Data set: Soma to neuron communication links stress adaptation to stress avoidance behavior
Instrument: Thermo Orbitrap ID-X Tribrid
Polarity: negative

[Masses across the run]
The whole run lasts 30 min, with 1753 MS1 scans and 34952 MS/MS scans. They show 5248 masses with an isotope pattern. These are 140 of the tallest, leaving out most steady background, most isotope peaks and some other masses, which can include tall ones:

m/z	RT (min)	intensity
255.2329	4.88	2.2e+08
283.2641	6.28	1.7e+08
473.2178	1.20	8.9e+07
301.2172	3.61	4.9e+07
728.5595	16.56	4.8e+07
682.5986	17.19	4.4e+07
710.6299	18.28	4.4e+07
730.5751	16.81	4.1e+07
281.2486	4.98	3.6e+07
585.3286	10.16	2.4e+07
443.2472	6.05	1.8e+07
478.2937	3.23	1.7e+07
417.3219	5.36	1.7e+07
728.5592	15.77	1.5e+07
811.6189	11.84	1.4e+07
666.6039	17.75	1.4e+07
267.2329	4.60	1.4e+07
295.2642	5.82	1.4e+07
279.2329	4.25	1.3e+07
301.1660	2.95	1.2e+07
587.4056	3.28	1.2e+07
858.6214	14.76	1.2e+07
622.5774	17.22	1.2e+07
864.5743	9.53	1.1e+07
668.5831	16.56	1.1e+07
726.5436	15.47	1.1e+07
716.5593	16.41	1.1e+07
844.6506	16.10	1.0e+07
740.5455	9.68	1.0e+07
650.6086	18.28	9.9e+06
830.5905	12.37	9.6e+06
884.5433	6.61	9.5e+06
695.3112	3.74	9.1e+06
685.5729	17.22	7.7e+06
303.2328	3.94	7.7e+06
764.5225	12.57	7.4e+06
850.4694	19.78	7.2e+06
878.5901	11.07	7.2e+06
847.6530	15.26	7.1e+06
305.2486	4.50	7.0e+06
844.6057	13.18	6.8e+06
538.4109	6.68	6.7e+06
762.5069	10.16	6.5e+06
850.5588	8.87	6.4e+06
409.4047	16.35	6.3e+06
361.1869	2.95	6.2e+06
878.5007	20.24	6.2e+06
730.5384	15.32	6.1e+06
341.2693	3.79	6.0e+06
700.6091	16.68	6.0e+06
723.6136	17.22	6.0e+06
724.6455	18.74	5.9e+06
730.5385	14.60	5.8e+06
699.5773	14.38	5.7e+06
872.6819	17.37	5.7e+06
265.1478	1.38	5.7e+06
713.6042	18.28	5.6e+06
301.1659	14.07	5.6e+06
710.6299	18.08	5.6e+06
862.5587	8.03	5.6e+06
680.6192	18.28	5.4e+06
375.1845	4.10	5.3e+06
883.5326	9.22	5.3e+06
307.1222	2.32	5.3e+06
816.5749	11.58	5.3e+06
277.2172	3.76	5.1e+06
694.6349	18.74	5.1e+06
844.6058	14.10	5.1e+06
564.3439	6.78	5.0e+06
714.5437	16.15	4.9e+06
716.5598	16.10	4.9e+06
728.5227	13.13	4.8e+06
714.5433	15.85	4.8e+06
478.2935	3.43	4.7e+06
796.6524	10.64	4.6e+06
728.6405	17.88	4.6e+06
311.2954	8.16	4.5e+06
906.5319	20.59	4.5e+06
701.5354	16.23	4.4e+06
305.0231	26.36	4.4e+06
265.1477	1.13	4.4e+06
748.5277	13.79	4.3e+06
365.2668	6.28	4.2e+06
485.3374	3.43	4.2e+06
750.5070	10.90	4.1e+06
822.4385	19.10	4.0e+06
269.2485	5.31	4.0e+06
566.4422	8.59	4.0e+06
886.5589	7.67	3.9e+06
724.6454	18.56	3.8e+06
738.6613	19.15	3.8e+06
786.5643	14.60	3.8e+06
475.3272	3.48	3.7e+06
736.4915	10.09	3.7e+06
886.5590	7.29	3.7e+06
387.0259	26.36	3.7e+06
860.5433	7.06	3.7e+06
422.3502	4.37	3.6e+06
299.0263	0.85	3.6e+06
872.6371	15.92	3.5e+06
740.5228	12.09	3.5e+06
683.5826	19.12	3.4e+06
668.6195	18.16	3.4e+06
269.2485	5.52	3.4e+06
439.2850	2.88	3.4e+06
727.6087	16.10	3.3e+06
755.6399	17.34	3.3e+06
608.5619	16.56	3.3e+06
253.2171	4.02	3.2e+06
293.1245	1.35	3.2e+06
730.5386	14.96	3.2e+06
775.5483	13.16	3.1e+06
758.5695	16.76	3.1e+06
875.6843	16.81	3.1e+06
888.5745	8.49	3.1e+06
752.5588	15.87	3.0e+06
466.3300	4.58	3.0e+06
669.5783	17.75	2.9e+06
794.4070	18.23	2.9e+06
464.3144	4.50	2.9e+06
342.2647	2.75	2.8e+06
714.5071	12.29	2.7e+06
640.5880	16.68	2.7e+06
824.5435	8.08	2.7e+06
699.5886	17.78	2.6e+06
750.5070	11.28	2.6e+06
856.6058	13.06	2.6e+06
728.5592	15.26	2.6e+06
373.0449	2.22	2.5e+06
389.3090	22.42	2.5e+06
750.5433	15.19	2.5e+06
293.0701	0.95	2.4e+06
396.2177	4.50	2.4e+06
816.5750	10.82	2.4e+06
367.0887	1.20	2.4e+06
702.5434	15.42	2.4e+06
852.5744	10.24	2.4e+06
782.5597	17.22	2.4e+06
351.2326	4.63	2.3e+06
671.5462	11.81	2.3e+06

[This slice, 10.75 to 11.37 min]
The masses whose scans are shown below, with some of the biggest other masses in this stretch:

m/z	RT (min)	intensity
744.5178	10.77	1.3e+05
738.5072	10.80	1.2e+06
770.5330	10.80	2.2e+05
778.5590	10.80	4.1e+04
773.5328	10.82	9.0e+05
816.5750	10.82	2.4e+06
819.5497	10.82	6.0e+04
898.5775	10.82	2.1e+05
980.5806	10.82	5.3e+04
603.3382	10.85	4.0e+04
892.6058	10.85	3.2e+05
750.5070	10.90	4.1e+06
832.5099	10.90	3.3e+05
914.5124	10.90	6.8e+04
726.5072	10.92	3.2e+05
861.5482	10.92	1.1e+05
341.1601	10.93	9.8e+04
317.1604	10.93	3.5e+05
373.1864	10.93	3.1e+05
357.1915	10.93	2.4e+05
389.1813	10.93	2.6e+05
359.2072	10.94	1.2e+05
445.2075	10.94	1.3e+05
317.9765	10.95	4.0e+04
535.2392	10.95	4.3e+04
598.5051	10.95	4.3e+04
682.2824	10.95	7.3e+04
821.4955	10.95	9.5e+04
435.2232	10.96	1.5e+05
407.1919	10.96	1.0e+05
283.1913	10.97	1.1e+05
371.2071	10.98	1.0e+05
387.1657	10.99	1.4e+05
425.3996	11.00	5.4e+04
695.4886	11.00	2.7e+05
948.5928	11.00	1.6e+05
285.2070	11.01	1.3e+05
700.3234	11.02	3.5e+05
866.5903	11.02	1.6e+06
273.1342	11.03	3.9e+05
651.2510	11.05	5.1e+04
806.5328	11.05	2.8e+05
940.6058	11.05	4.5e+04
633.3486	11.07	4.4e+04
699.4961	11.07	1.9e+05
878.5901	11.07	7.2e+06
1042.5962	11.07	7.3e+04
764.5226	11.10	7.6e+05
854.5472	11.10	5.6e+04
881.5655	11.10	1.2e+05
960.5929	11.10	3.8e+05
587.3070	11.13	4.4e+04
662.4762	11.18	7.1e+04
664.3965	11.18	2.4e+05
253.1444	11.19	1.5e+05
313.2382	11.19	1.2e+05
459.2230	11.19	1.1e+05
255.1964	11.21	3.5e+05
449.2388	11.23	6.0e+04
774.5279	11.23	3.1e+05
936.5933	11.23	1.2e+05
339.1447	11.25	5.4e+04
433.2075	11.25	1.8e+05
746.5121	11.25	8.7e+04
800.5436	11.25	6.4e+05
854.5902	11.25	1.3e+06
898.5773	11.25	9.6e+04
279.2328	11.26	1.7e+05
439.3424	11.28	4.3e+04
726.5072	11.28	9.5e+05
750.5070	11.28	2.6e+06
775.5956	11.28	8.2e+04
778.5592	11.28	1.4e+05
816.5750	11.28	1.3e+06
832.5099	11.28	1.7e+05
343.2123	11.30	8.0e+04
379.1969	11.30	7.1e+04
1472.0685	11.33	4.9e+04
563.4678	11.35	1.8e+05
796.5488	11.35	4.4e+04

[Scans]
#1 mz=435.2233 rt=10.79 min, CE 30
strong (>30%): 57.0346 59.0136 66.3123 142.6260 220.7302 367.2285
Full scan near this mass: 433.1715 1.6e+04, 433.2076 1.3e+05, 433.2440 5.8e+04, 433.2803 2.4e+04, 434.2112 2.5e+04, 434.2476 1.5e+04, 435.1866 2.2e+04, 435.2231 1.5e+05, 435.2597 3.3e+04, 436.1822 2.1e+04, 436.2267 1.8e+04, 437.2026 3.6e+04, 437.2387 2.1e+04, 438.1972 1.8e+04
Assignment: Ion formula C20H35O10-; adduct and structure open. A better scan would help confirm this. Some main peaks are unassigned, so the spectrum may be mixed.

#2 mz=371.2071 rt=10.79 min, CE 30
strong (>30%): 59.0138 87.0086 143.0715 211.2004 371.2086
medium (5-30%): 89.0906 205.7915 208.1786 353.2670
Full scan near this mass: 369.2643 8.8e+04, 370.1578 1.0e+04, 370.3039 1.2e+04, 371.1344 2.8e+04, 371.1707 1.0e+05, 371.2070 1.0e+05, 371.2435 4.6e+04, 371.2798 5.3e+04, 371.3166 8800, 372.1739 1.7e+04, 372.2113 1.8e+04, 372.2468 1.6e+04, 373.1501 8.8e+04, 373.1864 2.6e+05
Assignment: Ion formula C19H31O7-; adduct and structure open. A better scan would help confirm this. Estimated probability 0.91. The spectrum may be mixed.
Peaks:
  m/z 59.0138 C2H3O2-
  m/z 87.0086 C3H3O3-
  m/z 143.0715 C7H11O3-
  m/z 371.2086 C19H31O7- (precursor)

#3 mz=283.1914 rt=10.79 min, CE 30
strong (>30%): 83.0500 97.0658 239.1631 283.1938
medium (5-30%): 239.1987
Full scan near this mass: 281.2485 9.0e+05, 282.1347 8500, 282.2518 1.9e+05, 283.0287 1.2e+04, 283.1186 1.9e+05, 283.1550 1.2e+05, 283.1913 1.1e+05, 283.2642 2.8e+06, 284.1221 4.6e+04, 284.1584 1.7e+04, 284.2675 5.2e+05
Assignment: Ion formula C16H27O4-; adduct and structure open. Estimated probability 0.96.
Peaks:
  m/z 83.0500 C5H7O-
  m/z 97.0658 C6H9O-
  m/z 283.1938 C16H27O4- (precursor)

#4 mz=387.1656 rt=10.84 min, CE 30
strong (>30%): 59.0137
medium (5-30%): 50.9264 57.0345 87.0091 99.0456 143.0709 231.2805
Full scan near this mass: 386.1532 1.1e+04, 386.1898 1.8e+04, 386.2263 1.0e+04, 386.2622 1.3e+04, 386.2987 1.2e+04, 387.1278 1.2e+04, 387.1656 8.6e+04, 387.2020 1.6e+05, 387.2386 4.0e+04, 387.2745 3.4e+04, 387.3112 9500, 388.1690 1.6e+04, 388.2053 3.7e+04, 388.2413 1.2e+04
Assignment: Ion formula C18H27O9-; adduct and structure open. Estimated probability 0.99.
Peaks:
  m/z 57.0345 C3H5O-
  m/z 59.0137 C2H3O2-
  m/z 87.0091 C3H3O3-
  m/z 99.0456 C5H7O2-
  m/z 143.0709 C7H11O3-

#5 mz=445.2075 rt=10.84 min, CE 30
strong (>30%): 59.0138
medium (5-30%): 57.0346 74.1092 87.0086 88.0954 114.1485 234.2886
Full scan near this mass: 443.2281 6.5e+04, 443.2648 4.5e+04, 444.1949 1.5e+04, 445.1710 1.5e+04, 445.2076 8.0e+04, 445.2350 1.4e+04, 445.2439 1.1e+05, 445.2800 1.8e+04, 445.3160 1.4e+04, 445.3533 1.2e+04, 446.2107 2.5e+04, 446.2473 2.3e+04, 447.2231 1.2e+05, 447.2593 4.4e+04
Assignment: Best ion formula, uncertain: C21H33O10-. Estimated probability 0.62. The spectrum may be mixed.
Peaks:
  m/z 57.0346 C3H5O-
  m/z 59.0138 C2H3O2-
  m/z 87.0086 C3H3O3-

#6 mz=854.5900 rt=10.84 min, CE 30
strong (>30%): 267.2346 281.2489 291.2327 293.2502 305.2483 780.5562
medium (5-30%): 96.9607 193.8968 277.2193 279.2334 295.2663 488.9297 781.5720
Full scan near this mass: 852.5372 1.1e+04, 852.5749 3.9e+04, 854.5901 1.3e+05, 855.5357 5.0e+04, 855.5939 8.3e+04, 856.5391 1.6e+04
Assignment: Level 3: PC 18:1_19:3 | C45H82NO8P | [M+CH3COO]-.
Peaks:
  m/z 279.2334 C18H31O2-
  m/z 281.2489 C18H33O2-
  m/z 291.2327 C19H31O2-
  m/z 305.2483 C20H33O2-
  m/z 780.5562 C44H79NO8P- loss of C3H6O2

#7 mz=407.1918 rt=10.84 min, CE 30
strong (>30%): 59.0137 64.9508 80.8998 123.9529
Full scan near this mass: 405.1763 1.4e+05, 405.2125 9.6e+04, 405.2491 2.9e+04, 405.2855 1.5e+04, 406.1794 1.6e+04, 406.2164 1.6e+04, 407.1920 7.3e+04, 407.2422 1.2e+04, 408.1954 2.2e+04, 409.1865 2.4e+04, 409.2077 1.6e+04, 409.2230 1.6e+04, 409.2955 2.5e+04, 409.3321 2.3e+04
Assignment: Best ion formula, uncertain: C18H31O10-. This ion alone may not settle the call. Some main peaks are unassigned, so the spectrum may be mixed.

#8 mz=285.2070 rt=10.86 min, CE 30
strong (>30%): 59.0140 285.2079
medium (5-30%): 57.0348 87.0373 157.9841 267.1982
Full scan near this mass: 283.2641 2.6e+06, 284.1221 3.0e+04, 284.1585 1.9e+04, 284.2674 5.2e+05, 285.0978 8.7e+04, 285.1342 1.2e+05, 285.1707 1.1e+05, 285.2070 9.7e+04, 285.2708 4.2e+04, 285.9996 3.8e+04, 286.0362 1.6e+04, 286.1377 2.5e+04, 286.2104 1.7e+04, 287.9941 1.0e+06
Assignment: Ion formula C16H29O4-; adduct and structure open. Estimated probability 0.99.
Peaks:
  m/z 57.0348 C3H5O-
  m/z 59.0140 C2H3O2-
  m/z 285.2079 C16H29O4- (precursor)

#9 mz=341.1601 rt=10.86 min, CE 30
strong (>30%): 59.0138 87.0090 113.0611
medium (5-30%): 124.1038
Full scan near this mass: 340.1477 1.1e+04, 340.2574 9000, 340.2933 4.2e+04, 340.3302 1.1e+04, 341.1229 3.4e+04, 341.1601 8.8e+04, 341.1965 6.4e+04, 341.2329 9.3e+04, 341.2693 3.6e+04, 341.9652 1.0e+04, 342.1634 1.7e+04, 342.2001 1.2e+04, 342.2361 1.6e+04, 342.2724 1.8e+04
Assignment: Ion formula C17H25O7-; adduct and structure open. Estimated probability 0.99.
Peaks:
  m/z 59.0138 C2H3O2-
  m/z 87.0090 C3H3O3-
  m/z 113.0611 C6H9O2-

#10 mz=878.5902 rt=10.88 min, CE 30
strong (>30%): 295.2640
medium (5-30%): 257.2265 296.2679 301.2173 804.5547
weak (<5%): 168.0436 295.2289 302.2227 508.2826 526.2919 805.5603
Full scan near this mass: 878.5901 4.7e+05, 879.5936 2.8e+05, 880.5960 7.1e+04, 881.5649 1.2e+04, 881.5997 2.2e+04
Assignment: [M+CH3COO]- of PC 19:1_20:5, C47H82NO8P (rule-based lipid annotation). Chain lengths come from the fragments; sn-positions and double-bond positions are open.
Peaks:
  m/z 257.2265 C19H29-
  m/z 295.2640 C19H35O2-
  m/z 301.2173 C20H29O2-
  m/z 804.5547 C46H79NO8P- loss of C3H6O2

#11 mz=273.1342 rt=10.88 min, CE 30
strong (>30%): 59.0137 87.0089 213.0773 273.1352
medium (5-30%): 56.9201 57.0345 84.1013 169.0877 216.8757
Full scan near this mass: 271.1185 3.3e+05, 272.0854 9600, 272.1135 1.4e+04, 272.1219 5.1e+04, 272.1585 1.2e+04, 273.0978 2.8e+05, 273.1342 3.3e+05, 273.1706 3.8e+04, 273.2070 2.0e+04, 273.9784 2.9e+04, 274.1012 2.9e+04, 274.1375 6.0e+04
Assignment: Ion formula C13H21O6-; adduct and structure open. Estimated probability 1.00.
Peaks:
  m/z 57.0345 C3H5O-
  m/z 59.0137 C2H3O2-
  m/z 87.0089 C3H3O3-
  m/z 169.0877 C9H13O3-
  m/z 213.0773 C10H13O5- loss of C3H8O
  m/z 273.1352 C13H21O6- (precursor)

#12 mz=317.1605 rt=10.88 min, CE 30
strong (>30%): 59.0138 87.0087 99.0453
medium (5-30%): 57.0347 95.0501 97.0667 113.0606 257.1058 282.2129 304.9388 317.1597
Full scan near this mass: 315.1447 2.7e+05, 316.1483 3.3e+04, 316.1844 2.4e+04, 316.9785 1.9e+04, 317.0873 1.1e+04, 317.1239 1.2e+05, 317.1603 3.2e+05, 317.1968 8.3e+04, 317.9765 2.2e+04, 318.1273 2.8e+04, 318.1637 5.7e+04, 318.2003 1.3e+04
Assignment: Ion formula C15H25O7-; adduct and structure open. Estimated probability 0.92.
Peaks:
  m/z 57.0347 C3H5O-
  m/z 59.0138 C2H3O2-
  m/z 87.0087 C3H3O3-
  m/z 95.0501 C6H7O-
  m/z 97.0667 C6H9O-
  m/z 99.0453 C5H7O2-
  m/z 113.0606 C6H9O2-
  m/z 317.1597 C15H25O7- (precursor)

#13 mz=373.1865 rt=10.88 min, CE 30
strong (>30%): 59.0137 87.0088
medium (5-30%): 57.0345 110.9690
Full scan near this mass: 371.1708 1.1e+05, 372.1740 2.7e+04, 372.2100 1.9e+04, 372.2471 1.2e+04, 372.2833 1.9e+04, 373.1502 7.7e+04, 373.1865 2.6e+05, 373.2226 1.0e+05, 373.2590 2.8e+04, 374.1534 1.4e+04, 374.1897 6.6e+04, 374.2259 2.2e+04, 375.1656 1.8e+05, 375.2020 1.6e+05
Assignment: Ion formula C18H29O8-; adduct and structure open. Estimated probability 0.98.
Peaks:
  m/z 57.0345 C3H5O-
  m/z 59.0137 C2H3O2-
  m/z 87.0088 C3H3O3-

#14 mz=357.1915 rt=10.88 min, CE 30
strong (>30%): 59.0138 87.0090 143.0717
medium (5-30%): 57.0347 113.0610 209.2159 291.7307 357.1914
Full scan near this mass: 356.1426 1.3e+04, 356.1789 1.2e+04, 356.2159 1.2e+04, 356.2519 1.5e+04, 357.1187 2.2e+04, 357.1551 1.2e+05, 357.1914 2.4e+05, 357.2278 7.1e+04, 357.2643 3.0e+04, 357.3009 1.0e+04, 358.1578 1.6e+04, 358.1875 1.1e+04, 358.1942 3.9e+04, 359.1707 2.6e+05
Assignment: Ion formula C18H29O7-; adduct and structure open. Estimated probability 0.99.
Peaks:
  m/z 57.0347 C3H5O-
  m/z 59.0138 C2H3O2-
  m/z 87.0090 C3H3O3-
  m/z 113.0610 C6H9O2-
  m/z 143.0717 C7H11O3-
  m/z 357.1914 C18H29O7- (precursor)

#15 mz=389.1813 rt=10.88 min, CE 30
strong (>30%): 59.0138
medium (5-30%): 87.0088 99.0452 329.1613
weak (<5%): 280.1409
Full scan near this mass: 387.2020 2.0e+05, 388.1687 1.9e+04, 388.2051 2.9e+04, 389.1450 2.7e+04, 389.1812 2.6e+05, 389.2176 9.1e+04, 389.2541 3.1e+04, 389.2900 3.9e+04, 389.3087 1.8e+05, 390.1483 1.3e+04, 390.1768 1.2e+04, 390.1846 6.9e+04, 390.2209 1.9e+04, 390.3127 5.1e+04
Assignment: Ion formula C18H29O9-; adduct and structure open. Estimated probability 0.98.
Peaks:
  m/z 59.0138 C2H3O2-
  m/z 87.0088 C3H3O3-
  m/z 99.0452 C5H7O2-
  m/z 329.1613 C16H25O7- loss of C2H4O2

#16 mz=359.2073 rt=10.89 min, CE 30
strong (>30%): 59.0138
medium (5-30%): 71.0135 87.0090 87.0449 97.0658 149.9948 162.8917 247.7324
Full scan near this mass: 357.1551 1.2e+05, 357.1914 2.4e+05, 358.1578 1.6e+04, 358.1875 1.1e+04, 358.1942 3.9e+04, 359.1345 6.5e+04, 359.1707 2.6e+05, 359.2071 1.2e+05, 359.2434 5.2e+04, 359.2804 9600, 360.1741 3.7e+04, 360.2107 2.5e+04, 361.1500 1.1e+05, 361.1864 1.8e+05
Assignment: Ion formula C18H31O7-; adduct and structure open. Estimated probability 0.98.
Peaks:
  m/z 59.0138 C2H3O2-
  m/z 71.0135 C3H3O2-
  m/z 87.0090 C3H3O3-
  m/z 87.0449 C4H7O2-
  m/z 97.0658 C6H9O-

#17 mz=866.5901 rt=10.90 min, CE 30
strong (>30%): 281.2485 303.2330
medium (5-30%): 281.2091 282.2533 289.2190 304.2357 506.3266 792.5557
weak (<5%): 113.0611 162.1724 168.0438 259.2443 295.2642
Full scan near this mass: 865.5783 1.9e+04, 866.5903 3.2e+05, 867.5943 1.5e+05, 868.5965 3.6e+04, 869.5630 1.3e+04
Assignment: Level 3: PC 18:1_20:4 | C46H82NO8P | [M+CH3COO]-.
Peaks:
  m/z 168.0438 C4H11NO4P-
  m/z 281.2485 C18H33O2-
  m/z 303.2330 C20H31O2-
  m/z 506.3266 C25H49NO7P-
  m/z 792.5557 C45H79NO8P- loss of C3H6O2

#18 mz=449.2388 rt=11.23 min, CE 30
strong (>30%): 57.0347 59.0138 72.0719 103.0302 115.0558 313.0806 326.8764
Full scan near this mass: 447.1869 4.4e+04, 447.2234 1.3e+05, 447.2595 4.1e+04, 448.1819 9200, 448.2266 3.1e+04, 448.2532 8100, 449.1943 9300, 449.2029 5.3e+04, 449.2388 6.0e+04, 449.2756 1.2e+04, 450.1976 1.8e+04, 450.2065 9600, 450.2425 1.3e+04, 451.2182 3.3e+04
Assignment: Best ion formula, uncertain: C21H37O10-. This ion alone may not settle the call. Estimated probability 0.83. The spectrum may be mixed.
Peaks:
  m/z 57.0347 C3H5O-
  m/z 59.0138 C2H3O2-
  m/z 115.0558 C9H7-

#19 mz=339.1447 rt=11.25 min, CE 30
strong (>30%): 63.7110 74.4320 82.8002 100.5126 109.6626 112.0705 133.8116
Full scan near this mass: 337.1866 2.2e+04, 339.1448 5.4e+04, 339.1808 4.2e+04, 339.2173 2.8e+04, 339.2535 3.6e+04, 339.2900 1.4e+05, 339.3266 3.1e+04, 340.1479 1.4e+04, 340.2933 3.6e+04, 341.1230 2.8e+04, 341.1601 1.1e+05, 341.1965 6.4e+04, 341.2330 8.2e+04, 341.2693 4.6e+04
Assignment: Best ion formula, uncertain: C17H23O7-. This ion alone may not settle the call. The spectrum may be mixed.

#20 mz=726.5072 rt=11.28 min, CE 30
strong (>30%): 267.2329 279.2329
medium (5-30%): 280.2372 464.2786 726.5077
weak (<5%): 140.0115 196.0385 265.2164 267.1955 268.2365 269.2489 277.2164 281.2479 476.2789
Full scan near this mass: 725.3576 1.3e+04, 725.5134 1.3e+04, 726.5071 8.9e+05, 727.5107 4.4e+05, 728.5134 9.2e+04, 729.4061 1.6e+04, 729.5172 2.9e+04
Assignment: [M-H]- of PE 17:1_18:2, C40H74NO8P (rule-based lipid annotation). Chain lengths come from the fragments; sn-positions and double-bond positions are open.
Peaks:
  m/z 140.0115 C2H7NO4P-
  m/z 267.2329 C17H31O2-
  m/z 277.2164 C18H29O2-
  m/z 279.2329 C18H31O2-
  m/z 464.2786 C22H43NO7P-
  m/z 726.5077 C40H73NO8P- (precursor)

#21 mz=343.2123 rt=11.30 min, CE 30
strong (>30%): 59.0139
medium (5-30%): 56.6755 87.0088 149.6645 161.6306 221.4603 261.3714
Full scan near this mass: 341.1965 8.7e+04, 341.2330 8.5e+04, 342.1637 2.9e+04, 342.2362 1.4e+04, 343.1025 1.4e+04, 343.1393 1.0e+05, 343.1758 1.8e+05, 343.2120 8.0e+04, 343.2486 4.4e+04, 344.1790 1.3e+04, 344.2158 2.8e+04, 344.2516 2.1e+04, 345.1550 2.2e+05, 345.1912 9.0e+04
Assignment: Ion formula C18H31O6-; adduct and structure open. Estimated probability 0.98. The spectrum may be mixed.
Peaks:
  m/z 59.0139 C2H3O2-
  m/z 87.0088 C3H3O3-

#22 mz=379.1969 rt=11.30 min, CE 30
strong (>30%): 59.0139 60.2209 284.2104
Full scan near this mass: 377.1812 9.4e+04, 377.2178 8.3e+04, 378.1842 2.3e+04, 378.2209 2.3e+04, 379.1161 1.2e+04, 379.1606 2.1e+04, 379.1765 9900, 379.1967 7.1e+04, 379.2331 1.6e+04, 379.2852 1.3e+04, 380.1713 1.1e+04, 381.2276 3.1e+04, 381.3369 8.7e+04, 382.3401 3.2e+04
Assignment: Best ion formula, uncertain: C17H31O9-. A better scan would help confirm this. Some main peaks are unassigned, so the spectrum may be mixed. The spectrum may be mixed.

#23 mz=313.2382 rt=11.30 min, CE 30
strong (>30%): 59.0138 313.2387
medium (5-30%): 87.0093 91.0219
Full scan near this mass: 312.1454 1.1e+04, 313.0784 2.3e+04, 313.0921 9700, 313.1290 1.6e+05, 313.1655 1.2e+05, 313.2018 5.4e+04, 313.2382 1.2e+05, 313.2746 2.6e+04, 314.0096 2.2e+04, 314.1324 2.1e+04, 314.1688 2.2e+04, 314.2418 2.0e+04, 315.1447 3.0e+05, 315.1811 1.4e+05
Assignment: Best ion formula, uncertain: C18H33O4-. Estimated probability 0.57. The spectrum may be mixed.
Peaks:
  m/z 59.0138 C2H3O2-
  m/z 87.0093 C3H3O3-
  m/z 313.2387 C18H33O4- (precursor)

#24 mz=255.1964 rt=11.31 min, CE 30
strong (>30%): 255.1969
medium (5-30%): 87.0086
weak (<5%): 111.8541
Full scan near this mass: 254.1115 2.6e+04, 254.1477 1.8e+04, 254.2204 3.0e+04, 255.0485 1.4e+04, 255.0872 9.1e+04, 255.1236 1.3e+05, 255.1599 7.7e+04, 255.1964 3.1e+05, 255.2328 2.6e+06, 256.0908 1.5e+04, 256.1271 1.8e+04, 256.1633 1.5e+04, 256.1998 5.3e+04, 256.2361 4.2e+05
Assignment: Ion formula C15H27O3-; adduct and structure open. A better scan would help confirm this. Estimated probability 0.94. The spectrum may be mixed.
Peaks:
  m/z 87.0086 C3H3O3-
  m/z 255.1969 C15H27O3- (precursor)

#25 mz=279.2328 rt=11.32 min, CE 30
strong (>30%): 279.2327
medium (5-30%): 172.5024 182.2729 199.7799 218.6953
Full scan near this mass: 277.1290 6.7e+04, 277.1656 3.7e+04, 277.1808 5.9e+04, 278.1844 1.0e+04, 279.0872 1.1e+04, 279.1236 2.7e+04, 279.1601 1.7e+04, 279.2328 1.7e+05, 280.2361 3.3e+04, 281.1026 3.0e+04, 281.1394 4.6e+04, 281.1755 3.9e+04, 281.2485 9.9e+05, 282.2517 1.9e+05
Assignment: Best ion formula, uncertain: C18H31O2-. A better scan would help confirm this.

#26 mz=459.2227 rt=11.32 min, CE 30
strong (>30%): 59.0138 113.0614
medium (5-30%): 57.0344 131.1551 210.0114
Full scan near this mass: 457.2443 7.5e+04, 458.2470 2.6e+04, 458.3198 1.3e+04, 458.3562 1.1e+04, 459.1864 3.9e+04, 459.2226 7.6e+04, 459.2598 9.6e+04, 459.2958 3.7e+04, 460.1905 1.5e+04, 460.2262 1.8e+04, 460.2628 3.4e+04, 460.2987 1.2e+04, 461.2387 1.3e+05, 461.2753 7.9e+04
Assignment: Best ion formula, uncertain: C22H35O10-. A better scan would help confirm this. Estimated probability 0.74. The spectrum may be mixed.
Peaks:
  m/z 57.0344 C3H5O-
  m/z 59.0138 C2H3O2-
  m/z 113.0614 C6H9O2-

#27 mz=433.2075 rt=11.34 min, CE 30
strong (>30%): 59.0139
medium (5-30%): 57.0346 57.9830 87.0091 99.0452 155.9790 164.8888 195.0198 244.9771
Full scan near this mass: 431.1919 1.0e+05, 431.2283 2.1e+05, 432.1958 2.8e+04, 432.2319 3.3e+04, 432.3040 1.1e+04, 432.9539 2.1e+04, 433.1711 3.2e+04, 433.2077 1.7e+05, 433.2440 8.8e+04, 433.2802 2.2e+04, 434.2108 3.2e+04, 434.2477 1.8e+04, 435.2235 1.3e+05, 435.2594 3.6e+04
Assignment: Ion formula C20H33O10-; adduct and structure open. A better scan would help confirm this. Estimated probability 0.96.
Peaks:
  m/z 57.0346 C3H5O-
  m/z 59.0139 C2H3O2-
  m/z 87.0091 C3H3O3-
  m/z 99.0452 C5H7O2-

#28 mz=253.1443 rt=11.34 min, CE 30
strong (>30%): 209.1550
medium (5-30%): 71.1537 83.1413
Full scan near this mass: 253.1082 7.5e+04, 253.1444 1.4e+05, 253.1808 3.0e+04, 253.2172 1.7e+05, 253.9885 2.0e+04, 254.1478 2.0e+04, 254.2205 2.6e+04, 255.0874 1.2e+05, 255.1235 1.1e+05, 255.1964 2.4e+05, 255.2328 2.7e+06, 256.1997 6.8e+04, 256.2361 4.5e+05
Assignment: Likely formula C14H22O4 ([M-H]-, ion C14H21O4-). A better scan would help confirm this. Estimated probability 0.75. The spectrum may be mixed.
Possible structures for C14H22O4 [M-H]- (probability):
  C=C1C(=O)OC(CCCCCCCC)C1C(=O)O: 0.23
  4-methyl-2-octyl-5-oxo-2H-furan-3-carboxylic acid, CCCCCCCCC1OC(=O)C(C)=C1C(=O)O: 0.04
  something else: 0.73
Peaks:
  m/z 209.1550 C13H21O2- loss of CO2

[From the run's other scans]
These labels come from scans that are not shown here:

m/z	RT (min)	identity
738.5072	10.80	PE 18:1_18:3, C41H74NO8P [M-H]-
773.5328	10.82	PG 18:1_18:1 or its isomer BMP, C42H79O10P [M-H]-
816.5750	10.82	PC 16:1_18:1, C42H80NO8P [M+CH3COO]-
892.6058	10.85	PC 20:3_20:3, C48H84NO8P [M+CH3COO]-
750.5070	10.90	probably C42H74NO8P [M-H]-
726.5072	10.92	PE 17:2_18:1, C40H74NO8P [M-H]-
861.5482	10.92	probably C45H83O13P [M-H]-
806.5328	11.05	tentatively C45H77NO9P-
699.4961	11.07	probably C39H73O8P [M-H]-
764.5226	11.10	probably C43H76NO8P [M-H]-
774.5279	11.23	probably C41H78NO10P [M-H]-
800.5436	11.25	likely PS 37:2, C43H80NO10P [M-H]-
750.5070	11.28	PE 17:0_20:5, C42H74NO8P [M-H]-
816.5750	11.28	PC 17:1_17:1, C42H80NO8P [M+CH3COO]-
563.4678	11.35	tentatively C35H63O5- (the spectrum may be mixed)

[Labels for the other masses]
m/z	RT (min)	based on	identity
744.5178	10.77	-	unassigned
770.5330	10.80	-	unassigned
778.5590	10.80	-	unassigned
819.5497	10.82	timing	probably [M+NO3]- of the molecule that gives 816.5750 (PC 16:1_18:1)
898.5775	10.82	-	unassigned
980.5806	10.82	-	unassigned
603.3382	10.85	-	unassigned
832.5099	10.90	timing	probably [M-H+CH3COONa]- of the molecule that gives 750.5070 (C42H74NO8P)
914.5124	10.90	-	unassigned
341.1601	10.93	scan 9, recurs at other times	C17H25O7- (perhaps background, or a peak's tail)
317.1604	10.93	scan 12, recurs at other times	C15H25O7- (perhaps background, or a peak's tail)
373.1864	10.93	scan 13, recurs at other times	C18H29O8- (perhaps background, or a peak's tail)
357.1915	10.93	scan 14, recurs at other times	C18H29O7- (perhaps background, or a peak's tail)
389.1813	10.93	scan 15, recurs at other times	C18H29O9- (perhaps background, or a peak's tail)
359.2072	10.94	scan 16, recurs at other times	C18H31O7- (perhaps background, or a peak's tail)
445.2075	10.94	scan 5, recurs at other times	tentatively C21H33O10- (the spectrum may be mixed) (perhaps background, or a peak's tail)
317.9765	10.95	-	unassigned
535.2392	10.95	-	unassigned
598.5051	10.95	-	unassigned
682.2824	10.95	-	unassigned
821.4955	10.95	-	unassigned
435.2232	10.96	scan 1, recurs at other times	probably C20H35O10- (the spectrum may be mixed) (perhaps background, or a peak's tail)
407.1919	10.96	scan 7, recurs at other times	tentatively C18H31O10- (the spectrum may be mixed) (perhaps background, or a peak's tail)
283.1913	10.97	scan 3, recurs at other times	C16H27O4- (perhaps background, or a peak's tail)
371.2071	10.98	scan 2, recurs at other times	probably C19H31O7- (the spectrum may be mixed) (perhaps background, or a peak's tail)
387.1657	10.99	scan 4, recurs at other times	C18H27O9- (perhaps background, or a peak's tail)
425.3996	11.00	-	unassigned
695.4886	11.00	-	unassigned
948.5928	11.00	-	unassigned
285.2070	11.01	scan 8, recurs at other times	C16H29O4- (perhaps background, or a peak's tail)
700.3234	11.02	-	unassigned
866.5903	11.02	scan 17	PC 18:1_20:4, C46H82NO8P [M+CH3COO]-
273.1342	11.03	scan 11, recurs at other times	C13H21O6- (perhaps background, or a peak's tail)
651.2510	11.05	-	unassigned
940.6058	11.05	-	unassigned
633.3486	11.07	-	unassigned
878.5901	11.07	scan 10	PC 19:1_20:5, C47H82NO8P [M+CH3COO]-
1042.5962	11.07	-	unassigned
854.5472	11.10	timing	probably [M+Cl]- of the molecule that gives 878.5901 (PC 19:1_20:5)
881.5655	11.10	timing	probably [M+NO3]- of the molecule that gives 878.5901 (PC 19:1_20:5)
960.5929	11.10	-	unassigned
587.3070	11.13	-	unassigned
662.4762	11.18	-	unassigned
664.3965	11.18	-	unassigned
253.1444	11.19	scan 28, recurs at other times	probably C14H22O4 [M-H]- (the spectrum may be mixed) (perhaps background, or a peak's tail)
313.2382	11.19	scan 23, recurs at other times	tentatively C18H33O4- (the spectrum may be mixed) (perhaps background, or a peak's tail)
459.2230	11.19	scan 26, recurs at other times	tentatively C22H35O10- (the spectrum may be mixed) (perhaps background, or a peak's tail)
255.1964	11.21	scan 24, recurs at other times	probably C15H27O3- (the spectrum may be mixed) (perhaps background, or a peak's tail)
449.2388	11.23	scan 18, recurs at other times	tentatively C21H37O10- (the spectrum may be mixed) (perhaps background, or a peak's tail)
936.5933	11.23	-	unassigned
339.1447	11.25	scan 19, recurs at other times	tentatively C17H23O7- (the spectrum may be mixed) (perhaps background, or a peak's tail)
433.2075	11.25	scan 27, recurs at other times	probably C20H33O10- (perhaps background, or a peak's tail)
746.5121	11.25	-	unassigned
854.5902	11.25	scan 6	PC 18:1_19:3, C45H82NO8P [M+CH3COO]-
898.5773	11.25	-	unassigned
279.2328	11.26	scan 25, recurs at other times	tentatively C18H31O2- (perhaps background, or a peak's tail)
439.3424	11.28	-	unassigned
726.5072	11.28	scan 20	PE 17:1_18:2, C40H74NO8P [M-H]-
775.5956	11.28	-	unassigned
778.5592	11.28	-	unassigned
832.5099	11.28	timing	probably [M-H+CH3COONa]- of the molecule that gives 750.5070 (PE 17:0_20:5)
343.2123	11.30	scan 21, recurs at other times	C18H31O6- (the spectrum may be mixed) (perhaps background, or a peak's tail)
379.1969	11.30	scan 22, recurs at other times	tentatively C17H31O9- (the spectrum may be mixed) (perhaps background, or a peak's tail)
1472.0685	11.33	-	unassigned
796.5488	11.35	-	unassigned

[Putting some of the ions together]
- At 10.82 min, 2 masses probably come from one molecule, PC 16:1_18:1 (C42H80NO8P): 816.5750 [M+CH3COO]- and 819.5497 [M+NO3]-.
- At 10.90 min, 2 masses probably come from one molecule, C42H74NO8P: 750.5070 [M-H]- and 832.5099 [M-H+CH3COONa]-.
- At 11.07 min, 3 masses probably come from one molecule, PC 19:1_20:5 (C47H82NO8P): 878.5901 [M+CH3COO]-, 854.5472 [M+Cl]- and 881.5655 [M+NO3]-.
- At 11.28 min, 2 masses probably come from one molecule, PE 17:0_20:5 (C42H74NO8P): 750.5070 [M-H]- and 832.5099 [M-H+CH3COONa]-.